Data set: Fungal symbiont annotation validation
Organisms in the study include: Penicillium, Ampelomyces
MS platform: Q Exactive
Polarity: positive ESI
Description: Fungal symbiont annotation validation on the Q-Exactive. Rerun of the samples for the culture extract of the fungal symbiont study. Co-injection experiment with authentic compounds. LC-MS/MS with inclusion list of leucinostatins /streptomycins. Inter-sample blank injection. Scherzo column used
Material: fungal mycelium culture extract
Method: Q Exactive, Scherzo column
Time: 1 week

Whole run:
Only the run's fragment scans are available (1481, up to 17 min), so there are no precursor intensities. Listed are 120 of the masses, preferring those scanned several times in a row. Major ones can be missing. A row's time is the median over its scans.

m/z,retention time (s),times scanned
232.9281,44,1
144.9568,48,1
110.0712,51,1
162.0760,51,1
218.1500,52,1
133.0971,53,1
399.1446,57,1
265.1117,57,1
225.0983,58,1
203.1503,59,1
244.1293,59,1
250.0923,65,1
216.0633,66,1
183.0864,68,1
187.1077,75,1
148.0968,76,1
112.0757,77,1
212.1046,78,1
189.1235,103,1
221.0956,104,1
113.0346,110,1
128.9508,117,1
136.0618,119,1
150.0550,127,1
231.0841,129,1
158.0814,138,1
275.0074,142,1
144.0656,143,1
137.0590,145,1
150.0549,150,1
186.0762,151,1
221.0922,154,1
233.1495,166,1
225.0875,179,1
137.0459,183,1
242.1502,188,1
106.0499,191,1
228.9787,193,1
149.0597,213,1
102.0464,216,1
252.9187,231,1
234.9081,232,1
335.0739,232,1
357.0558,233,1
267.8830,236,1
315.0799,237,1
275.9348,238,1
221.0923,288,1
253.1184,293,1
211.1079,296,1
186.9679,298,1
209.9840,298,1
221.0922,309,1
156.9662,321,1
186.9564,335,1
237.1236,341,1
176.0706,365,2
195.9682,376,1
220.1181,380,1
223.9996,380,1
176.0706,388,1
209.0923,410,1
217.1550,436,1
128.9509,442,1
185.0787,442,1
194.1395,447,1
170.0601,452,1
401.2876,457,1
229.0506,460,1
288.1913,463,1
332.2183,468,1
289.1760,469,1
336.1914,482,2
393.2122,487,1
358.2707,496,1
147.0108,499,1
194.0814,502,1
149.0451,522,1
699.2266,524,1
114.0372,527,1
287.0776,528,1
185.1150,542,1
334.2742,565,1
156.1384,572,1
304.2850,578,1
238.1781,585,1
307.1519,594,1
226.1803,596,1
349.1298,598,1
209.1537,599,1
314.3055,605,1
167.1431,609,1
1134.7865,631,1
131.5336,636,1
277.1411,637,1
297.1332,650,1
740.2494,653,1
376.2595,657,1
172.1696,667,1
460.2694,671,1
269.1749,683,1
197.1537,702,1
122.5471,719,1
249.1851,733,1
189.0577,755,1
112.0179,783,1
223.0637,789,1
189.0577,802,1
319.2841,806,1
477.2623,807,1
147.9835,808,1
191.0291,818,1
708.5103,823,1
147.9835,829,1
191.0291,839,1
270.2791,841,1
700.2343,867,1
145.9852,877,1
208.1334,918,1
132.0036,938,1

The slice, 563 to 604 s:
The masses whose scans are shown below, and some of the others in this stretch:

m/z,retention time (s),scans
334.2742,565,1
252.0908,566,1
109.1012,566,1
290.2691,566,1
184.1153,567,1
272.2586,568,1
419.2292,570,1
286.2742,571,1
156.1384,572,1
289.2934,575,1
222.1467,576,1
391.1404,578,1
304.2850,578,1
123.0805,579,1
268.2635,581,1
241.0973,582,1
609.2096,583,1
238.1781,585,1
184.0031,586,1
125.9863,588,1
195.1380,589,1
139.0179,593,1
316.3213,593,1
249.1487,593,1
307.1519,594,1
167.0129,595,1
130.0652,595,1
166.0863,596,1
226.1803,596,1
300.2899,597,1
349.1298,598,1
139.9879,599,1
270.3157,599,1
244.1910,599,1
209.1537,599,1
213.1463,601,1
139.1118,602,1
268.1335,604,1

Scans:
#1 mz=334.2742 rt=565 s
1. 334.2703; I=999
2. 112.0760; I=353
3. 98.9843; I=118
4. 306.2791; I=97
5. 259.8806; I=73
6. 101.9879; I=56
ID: Losses from the precursor: CO to 306.2791. Low-mass fragments fit 112.0760 C6H10NO+.

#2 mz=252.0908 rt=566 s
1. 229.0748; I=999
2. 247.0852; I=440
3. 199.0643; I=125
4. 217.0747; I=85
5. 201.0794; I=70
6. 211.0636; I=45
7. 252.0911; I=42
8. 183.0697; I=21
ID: Likely metal adduct ion.

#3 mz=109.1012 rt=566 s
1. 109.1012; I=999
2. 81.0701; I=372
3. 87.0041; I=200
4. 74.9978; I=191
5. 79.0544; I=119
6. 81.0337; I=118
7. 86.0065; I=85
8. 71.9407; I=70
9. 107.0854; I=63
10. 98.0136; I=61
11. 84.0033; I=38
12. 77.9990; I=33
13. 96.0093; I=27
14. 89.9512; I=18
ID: Ion formula C8H13+; adduct and structure open.

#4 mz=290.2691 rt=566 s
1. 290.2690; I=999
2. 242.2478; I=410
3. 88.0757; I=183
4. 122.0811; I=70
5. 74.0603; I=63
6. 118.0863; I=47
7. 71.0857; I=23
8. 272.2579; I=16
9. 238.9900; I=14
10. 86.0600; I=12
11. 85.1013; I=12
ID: Best ion formula, uncertain: C16H36NO3+.
Annotated peaks:
71.0857: C5H11+
74.0603: C3H8NO+
88.0757: C4H10NO+
118.0863: C5H12NO2+
122.0811: C4H12NO3+
242.2478: C15H32NO+ loss of CH4O2
290.2690: C16H36NO3+ (precursor)
Ranked candidates for C16H36NO3 [M]+:
dodecyl-hydroxy-bis(2-hydroxyethyl)azanium, CCCCCCCCCCCC[N+](O)(CCO)CCO: 0.43
none of these: 0.57

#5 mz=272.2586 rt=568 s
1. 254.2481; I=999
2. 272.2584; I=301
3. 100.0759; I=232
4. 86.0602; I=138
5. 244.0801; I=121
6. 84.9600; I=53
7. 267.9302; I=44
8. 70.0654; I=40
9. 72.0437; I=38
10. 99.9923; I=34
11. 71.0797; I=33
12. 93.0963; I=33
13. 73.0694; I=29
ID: C16H34NO2+; most likely C16H33NO2 as [M+H]+. No structure assigned.
Annotated peaks:
70.0654: C4H8N+
86.0602: C4H8NO+
100.0759: C5H10NO+
254.2481: C16H32NO+ loss of H2O
272.2584: C16H34NO2+ (precursor)
Ranked candidates for C16H33NO2 [M+H]+:
CCCCCCCCCCCCN1CCOC(O)C1 (in silico): 0.11
none of these: 0.89

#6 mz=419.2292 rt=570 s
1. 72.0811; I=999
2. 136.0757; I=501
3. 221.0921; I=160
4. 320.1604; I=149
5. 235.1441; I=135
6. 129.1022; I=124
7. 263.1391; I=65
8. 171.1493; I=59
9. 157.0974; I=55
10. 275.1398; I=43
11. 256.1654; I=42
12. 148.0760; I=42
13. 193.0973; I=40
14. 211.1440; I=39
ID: C21H31N4O5+; most likely C21H30N4O5 as [M+H]+. No structure assigned. Likely class: Carboxylic acids and derivatives.
Annotated peaks:
72.0811: C4H10N+
129.1022: C6H13N2O+
136.0757: C8H10NO+
148.0760: C9H10NO+
157.0974: C7H13N2O2+
171.1493: C9H19N2O+
193.0973: C10H13N2O2+
221.0921: C11H13N2O3+
235.1441: C13H19N2O2+
256.1654: C12H22N3O3+
263.1391: C14H19N2O3+
275.1398: C15H19N2O3+
320.1604: C16H22N3O4+ loss of C5H9NO
Ranked candidates for C21H30N4O5 [M+H]+:
CC(C)C1NC(=O)CNC(=O)C(Cc2ccc(O)cc2)NC(=O)C(C(C)C)NC1=O (in silico): 0.17
CC(C)C1NC(=O)C(Cc2ccc(O)cc2)NC(=O)CNC(=O)C(C(C)C)NC1=O (in silico): 0.07
none of these: 0.76

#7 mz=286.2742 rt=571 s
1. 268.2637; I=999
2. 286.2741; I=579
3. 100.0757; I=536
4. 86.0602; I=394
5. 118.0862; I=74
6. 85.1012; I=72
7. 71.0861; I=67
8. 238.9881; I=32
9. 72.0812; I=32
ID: C17H36NO2+; most likely C17H35NO2 as [M+H]+. No structure assigned.
Annotated peaks:
71.0861: C5H11+
85.1012: C6H13+
86.0602: C4H8NO+
100.0757: C5H10NO+
118.0862: C5H12NO2+
268.2637: C17H34NO+ loss of H2O
286.2741: C17H36NO2+ (precursor)

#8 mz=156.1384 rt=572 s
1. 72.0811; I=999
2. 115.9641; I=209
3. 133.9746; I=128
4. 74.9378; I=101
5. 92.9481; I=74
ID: C9H18NO+; most likely C9H17NO as [M+H]+. No structure assigned.
Annotated peaks:
72.0811: C4H10N+ loss of C5H8O

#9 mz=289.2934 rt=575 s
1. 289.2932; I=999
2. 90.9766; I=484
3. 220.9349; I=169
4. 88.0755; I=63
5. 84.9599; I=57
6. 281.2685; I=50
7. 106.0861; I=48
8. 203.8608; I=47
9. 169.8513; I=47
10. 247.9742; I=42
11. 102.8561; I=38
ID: Low-mass fragments fit 88.0755 C4H10NO+.

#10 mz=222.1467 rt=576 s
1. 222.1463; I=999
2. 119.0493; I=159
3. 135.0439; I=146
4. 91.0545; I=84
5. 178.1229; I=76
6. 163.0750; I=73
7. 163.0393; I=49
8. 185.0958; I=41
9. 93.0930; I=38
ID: Best ion formula, uncertain: C11H21NNaO2+.

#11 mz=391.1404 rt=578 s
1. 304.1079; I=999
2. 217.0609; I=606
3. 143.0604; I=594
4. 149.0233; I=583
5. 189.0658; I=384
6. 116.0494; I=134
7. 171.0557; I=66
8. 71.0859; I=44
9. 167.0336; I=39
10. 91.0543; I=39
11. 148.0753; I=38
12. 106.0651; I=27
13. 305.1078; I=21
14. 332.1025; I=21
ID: C21H19N4O4+; most likely C21H18N4O4 as [M+H]+. No structure assigned.
Annotated peaks:
71.0859: C5H11+
116.0494: C8H6N+
143.0604: C9H7N2+
149.0233: C8H5O3+
171.0557: C10H7N2O+
189.0658: C10H9N2O2+
217.0609: C11H9N2O3+
304.1079: C18H14N3O2+ loss of C3H5NO2

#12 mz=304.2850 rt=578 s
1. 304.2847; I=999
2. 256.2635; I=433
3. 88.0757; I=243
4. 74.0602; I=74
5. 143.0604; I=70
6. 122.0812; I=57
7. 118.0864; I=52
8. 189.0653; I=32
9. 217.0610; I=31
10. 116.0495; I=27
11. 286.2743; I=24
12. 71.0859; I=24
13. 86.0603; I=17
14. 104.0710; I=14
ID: Tentatively N,N-bis(2-hydroxyethyl)tridecan-1-amine oxide, CCCCCCCCCCCCC[N+]([O-])(CCO)CCO or a related isomer (C17H37NO3, [M+H]+). Likely class: Organonitrogen compounds.
Annotated peaks:
71.0859: C5H11+
74.0602: C3H8NO+
88.0757: C4H10NO+
118.0864: C5H12NO2+
122.0812: C4H12NO3+
256.2635: C16H34NO+ loss of CH4O2
286.2743: C17H36NO2+ loss of H2O
304.2847: C17H38NO3+ (precursor)

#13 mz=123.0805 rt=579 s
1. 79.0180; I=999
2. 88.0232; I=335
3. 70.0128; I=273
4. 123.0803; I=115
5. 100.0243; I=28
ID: C8H11O+; most likely C8H10O as [M+H]+. No structure assigned.
Annotated peaks:
79.0180: C5H3O+ loss of C3H8
123.0803: C8H11O+ (precursor)

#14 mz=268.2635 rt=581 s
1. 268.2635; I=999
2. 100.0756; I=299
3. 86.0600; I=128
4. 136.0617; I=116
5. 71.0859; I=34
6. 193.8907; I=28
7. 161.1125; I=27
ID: Ion formula C17H34NO+; adduct and structure open.
Annotated peaks:
71.0859: C5H11+
86.0600: C4H8NO+
100.0756: C5H10NO+
268.2635: C17H34NO+ (precursor)

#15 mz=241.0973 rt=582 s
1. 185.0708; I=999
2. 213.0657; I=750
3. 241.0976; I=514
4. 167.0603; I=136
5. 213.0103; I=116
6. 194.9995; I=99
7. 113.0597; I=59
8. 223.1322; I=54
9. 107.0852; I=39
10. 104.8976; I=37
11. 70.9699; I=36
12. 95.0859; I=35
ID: [M+H]+ of C14H12N2O2; best candidate, uncertain: CCOC(=O)c1cc2c(cn1)[nH]c1ccccc12.
Annotated peaks:
113.0597: C6H9O2+
167.0603: C11H7N2+ loss of C3H6O2
185.0708: C11H9N2O+ loss of C3H4O
213.0657: C12H9N2O2+ loss of C2H4
241.0976: C14H13N2O2+ (precursor)
Ranked candidates for C14H12N2O2 [M+H]+:
CCOC(=O)c1cc2c(cn1)[nH]c1ccccc12: 0.61
1-Ethoxycarbonyl-beta-carboline, CCOC(=O)c1nccc2c1[nH]c1ccccc12: 0.19
none of these: 0.20

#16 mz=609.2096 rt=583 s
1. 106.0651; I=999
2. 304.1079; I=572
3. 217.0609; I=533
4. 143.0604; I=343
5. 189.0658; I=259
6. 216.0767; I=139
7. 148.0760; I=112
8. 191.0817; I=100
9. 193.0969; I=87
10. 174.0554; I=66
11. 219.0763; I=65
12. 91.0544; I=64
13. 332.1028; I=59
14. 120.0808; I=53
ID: Low-mass fragments fit 143.0604 C9H7N2+, 120.0808 C8H10N+, 106.0651 C7H8N+, 91.0544 C7H7+.

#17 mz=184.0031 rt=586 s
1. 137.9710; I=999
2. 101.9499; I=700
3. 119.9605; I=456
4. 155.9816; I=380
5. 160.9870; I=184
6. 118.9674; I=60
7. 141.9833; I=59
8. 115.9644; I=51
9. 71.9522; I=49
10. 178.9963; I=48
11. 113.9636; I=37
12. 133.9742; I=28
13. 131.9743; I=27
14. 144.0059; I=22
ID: Likely inorganic or metal-containing ion.

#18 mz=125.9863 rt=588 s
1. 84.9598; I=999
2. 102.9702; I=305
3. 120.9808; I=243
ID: Likely calcium adduct ion: CaC3H4NO2+.

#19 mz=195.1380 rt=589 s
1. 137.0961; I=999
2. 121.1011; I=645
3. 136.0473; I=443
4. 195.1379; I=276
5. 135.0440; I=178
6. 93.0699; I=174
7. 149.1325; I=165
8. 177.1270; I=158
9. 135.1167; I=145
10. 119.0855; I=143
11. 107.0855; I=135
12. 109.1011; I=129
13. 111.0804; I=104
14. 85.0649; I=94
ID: Ion formula C12H19O2+; adduct and structure open.
Annotated peaks:
85.0649: C5H9O+
93.0699: C7H9+
107.0855: C8H11+ loss of C4H8O2
109.1011: C8H13+ loss of C4H6O2
111.0804: C7H11O+ loss of C5H8O
119.0855: C9H11+ loss of C3H8O2
121.1011: C9H13+ loss of C3H6O2
135.1167: C10H15+ loss of C2H4O2
137.0961: C9H13O+ loss of C3H6O
149.1325: C11H17+ loss of CH2O2
177.1270: C12H17O+ loss of H2O
195.1379: C12H19O2+ (precursor)
Ranked candidates for C12H18O2 [M+H]+:
3,4,4-trimethyl-5-(2-oxopropyl)cyclohex-2-en-1-one, CC(=O)CC1CC(=O)C=C(C)C1(C)C: 0.11
7,7-dimethyl-1-(2-oxopropyl)bicyclo[2.2.1]heptan-2-one, CC(=O)CC12CCC(CC1=O)C2(C)C: 0.07
none of these: 0.82

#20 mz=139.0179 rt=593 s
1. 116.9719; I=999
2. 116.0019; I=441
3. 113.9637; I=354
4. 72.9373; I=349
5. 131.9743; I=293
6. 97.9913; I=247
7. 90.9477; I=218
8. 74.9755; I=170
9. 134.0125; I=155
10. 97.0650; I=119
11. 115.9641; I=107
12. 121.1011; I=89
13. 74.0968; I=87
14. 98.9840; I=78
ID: Likely inorganic or metal-containing ion.

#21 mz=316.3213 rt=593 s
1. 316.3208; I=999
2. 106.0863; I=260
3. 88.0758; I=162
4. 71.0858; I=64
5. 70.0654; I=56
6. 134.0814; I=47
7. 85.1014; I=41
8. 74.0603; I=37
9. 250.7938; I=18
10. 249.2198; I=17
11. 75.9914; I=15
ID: Ion formula C19H42NO2+; adduct and structure open.
Annotated peaks:
71.0858: C5H11+
85.1014: C6H13+
316.3208: C19H42NO2+ (precursor)

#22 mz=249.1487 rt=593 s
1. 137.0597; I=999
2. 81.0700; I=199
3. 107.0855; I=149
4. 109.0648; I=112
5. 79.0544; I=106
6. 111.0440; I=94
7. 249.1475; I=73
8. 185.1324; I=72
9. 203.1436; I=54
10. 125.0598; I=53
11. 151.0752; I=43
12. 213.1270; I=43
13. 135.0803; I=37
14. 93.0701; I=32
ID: C15H21O3+; most likely C15H20O3 as [M+H]+. No structure assigned.
Annotated peaks:
79.0544: C6H7+
81.0700: C6H9+
107.0855: C8H11+
109.0648: C7H9O+
111.0440: C6H7O2+
125.0598: C7H9O2+
137.0597: C8H9O2+
151.0752: C9H11O2+ loss of C6H10O
185.1324: C14H17+ loss of CH2O2 + H2O
203.1436: C14H19O+ loss of CH2O2
213.1270: C15H17O+ loss of 2 H2O
249.1475: C15H21O3+ (precursor)

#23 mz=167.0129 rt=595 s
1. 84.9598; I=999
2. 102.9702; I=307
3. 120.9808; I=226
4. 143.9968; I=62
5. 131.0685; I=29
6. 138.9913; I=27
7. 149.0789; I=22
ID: Likely inorganic or metal-containing ion.

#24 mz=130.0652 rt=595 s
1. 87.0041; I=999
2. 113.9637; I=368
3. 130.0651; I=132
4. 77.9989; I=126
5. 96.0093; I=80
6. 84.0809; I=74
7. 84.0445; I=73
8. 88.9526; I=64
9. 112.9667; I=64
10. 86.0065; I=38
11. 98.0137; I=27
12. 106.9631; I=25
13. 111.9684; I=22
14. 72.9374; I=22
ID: Best ion formula, uncertain: C9H8N+. This spectrum alone may not be enough to confirm it. Some main peaks are unassigned, so the spectrum may be mixed.

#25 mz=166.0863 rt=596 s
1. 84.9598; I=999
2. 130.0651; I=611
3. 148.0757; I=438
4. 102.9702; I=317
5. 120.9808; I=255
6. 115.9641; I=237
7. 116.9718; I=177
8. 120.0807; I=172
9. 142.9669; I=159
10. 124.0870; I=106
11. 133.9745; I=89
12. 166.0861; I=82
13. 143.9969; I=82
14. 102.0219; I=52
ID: Best ion formula, uncertain: C9H12NO2+. Some main peaks are unassigned, so the spectrum may be mixed.

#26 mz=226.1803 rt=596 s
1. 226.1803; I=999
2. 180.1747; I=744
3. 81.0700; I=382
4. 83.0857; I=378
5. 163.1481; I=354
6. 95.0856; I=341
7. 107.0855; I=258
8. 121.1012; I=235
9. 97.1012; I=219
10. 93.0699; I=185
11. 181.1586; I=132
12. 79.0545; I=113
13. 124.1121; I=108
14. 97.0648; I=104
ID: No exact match. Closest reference: Brassylic acid, O=C(O)CCCCCCCCCCCC(=O)O ([M+H-H2O]+ 227.1642), shifted by -0.9840 (+HN -O). Ion formula C13H24NO2+. Suggests O replaced by NH (such as acid to amide). The formula is firmer than the structure.
Annotated peaks:
79.0545: C6H7+
81.0700: C6H9+
83.0857: C6H11+
93.0699: C7H9+
95.0856: C7H11+
97.0648: C6H9O+
97.1012: C7H13+
107.0855: C8H11+
121.1012: C9H13+
124.1121: C8H14N+
163.1481: C12H19+ loss of CH5NO2
180.1747: C12H22N+ loss of CH2O2
181.1586: C12H21O+ loss of CH3NO
226.1803: C13H24NO2+ (precursor)

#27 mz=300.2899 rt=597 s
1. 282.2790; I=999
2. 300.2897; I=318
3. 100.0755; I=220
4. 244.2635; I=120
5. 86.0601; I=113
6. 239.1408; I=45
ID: A weak lead: SPB 18:1;O2, C18H37NO2, [M+H]+.
Annotated peaks:
86.0601: C4H8NO+
100.0755: C5H10NO+
244.2635: C15H34NO+ loss of C3H4O
282.2790: C18H36NO+ loss of H2O
300.2897: C18H38NO2+ (precursor)

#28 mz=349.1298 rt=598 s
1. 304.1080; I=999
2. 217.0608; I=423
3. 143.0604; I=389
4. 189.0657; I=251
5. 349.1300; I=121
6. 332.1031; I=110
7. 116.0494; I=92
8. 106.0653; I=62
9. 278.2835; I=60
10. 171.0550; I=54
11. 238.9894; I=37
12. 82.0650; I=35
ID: C19H17N4O3+; most likely C19H16N4O3 as [M+H]+. No structure assigned.
Annotated peaks:
106.0653: C7H8N+
116.0494: C8H6N+
143.0604: C9H7N2+
171.0550: C10H7N2O+
189.0657: C10H9N2O2+
217.0608: C11H9N2O3+
304.1080: C18H14N3O2+ loss of CH3NO
332.1031: C19H14N3O3+ loss of NH3
349.1300: C19H17N4O3+ (precursor)

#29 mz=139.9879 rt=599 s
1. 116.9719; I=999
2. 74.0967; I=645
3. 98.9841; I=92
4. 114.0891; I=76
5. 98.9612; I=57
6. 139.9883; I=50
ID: Likely inorganic or metal-containing ion. A better scan would help confirm this.

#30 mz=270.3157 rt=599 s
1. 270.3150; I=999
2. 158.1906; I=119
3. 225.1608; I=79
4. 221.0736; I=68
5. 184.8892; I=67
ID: Ion formula C18H40N+; adduct and structure open.

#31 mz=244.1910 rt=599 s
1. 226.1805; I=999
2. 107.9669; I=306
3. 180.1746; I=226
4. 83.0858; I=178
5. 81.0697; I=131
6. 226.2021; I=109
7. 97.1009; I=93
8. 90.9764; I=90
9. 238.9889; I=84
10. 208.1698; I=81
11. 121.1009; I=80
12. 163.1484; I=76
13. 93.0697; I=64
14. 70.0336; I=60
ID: C13H26NO3+; most likely C13H25NO3 as [M+H]+. No structure assigned. Likely class: Fatty Acyls.
Annotated peaks:
81.0697: C6H9+
83.0858: C6H11+
93.0697: C7H9+
97.1009: C7H13+
121.1009: C9H13+
163.1484: C12H19+
180.1746: C12H22N+ loss of CH2O2 + H2O
208.1698: C13H22NO+ loss of 2 H2O
226.1805: C13H24NO2+ loss of H2O
Ranked candidates for C13H25NO3 [M+H]+:
13-amino-13-oxotridecanoic acid, NC(=O)CCCCCCCCCCCC(=O)O (in silico): 0.13
N-Undecanoylglycine, CCCCCCCCCCC(=O)NCC(=O)O: 0.05
none of these: 0.82

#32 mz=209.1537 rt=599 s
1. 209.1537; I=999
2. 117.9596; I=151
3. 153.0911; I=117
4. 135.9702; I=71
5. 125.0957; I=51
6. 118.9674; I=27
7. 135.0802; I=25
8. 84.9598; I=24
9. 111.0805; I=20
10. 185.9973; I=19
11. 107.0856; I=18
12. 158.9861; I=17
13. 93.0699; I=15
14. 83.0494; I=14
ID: C13H21O2+; most likely C13H20O2 as [M+H]+. No structure assigned.

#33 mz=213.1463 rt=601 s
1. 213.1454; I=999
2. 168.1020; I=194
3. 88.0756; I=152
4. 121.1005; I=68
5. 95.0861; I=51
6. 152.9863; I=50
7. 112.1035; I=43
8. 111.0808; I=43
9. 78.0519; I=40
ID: Low-mass fragments fit 168.1020 C9H14NO2+.

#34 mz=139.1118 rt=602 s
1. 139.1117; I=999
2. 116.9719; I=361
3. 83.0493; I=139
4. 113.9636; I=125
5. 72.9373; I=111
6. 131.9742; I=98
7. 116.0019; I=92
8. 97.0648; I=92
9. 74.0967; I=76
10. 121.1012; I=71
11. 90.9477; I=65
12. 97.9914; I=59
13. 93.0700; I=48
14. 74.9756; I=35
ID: C9H15O+; most likely C9H14O as [M+H]+. No structure assigned.

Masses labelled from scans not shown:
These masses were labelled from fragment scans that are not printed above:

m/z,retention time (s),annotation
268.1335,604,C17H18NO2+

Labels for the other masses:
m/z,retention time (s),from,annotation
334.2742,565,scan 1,not assigned
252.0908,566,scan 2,probably a metal adduct ion
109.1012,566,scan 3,probably C8H13+
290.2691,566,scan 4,tentatively C16H36NO3+
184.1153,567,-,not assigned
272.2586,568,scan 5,probably C16H33NO2 [M+H]+
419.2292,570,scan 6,probably C21H30N4O5 [M+H]+
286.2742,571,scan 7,probably C17H35NO2 [M+H]+
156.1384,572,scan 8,probably C9H17NO [M+H]+
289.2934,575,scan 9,not assigned
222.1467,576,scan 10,tentatively C11H21NNaO2+
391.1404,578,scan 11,probably C21H18N4O4 [M+H]+
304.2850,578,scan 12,"tentatively N,N-bis(2-hydroxyethyl)tridecan-1-amine oxide or an isomer, C17H37NO3 [M+H]+, usually a lab contaminant"
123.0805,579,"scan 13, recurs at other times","probably C8H10O [M+H]+ (perhaps background, or a peak's tail)"
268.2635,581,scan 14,C17H34NO+
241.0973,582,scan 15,"tentatively CCOC(=O)c1cc2c(cn1)[nH]c1ccccc12, C14H12N2O2 [M+H]+"
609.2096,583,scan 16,not assigned
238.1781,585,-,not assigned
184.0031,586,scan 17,probably an inorganic or metal-containing ion
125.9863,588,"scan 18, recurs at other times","probably a calcium adduct ion (perhaps background, or a peak's tail)"
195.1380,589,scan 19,C12H19O2+
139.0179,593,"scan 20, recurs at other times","probably an inorganic or metal-containing ion (perhaps background, or a peak's tail)"
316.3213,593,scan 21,C19H42NO2+
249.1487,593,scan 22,probably C15H20O3 [M+H]+
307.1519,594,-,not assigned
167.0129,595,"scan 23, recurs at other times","probably an inorganic or metal-containing ion (perhaps background, or a peak's tail)"
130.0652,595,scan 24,tentatively C9H8N+ (the spectrum may be mixed)
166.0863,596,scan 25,tentatively C9H12NO2+ (the spectrum may be mixed)
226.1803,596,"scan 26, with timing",probably [M+H-H2O]+ of the molecule that gives 244.1910 (C13H25NO3)
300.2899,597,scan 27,"tentatively SPB 18:1;O2, C18H37NO2 [M+H]+"
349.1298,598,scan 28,probably C19H16N4O3 [M+H]+
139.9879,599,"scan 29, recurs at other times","probably an inorganic or metal-containing ion (perhaps background, or a peak's tail)"
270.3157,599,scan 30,probably C18H40N+
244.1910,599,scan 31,probably C13H25NO3 [M+H]+
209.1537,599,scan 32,probably C13H20O2 [M+H]+
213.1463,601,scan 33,not assigned
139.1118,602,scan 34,probably C9H14O [M+H]+

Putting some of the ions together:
- At 599 s, 2 masses probably come from one molecule, C13H25NO3: 244.1910 [M+H]+ and 226.1803 [M+H-H2O]+.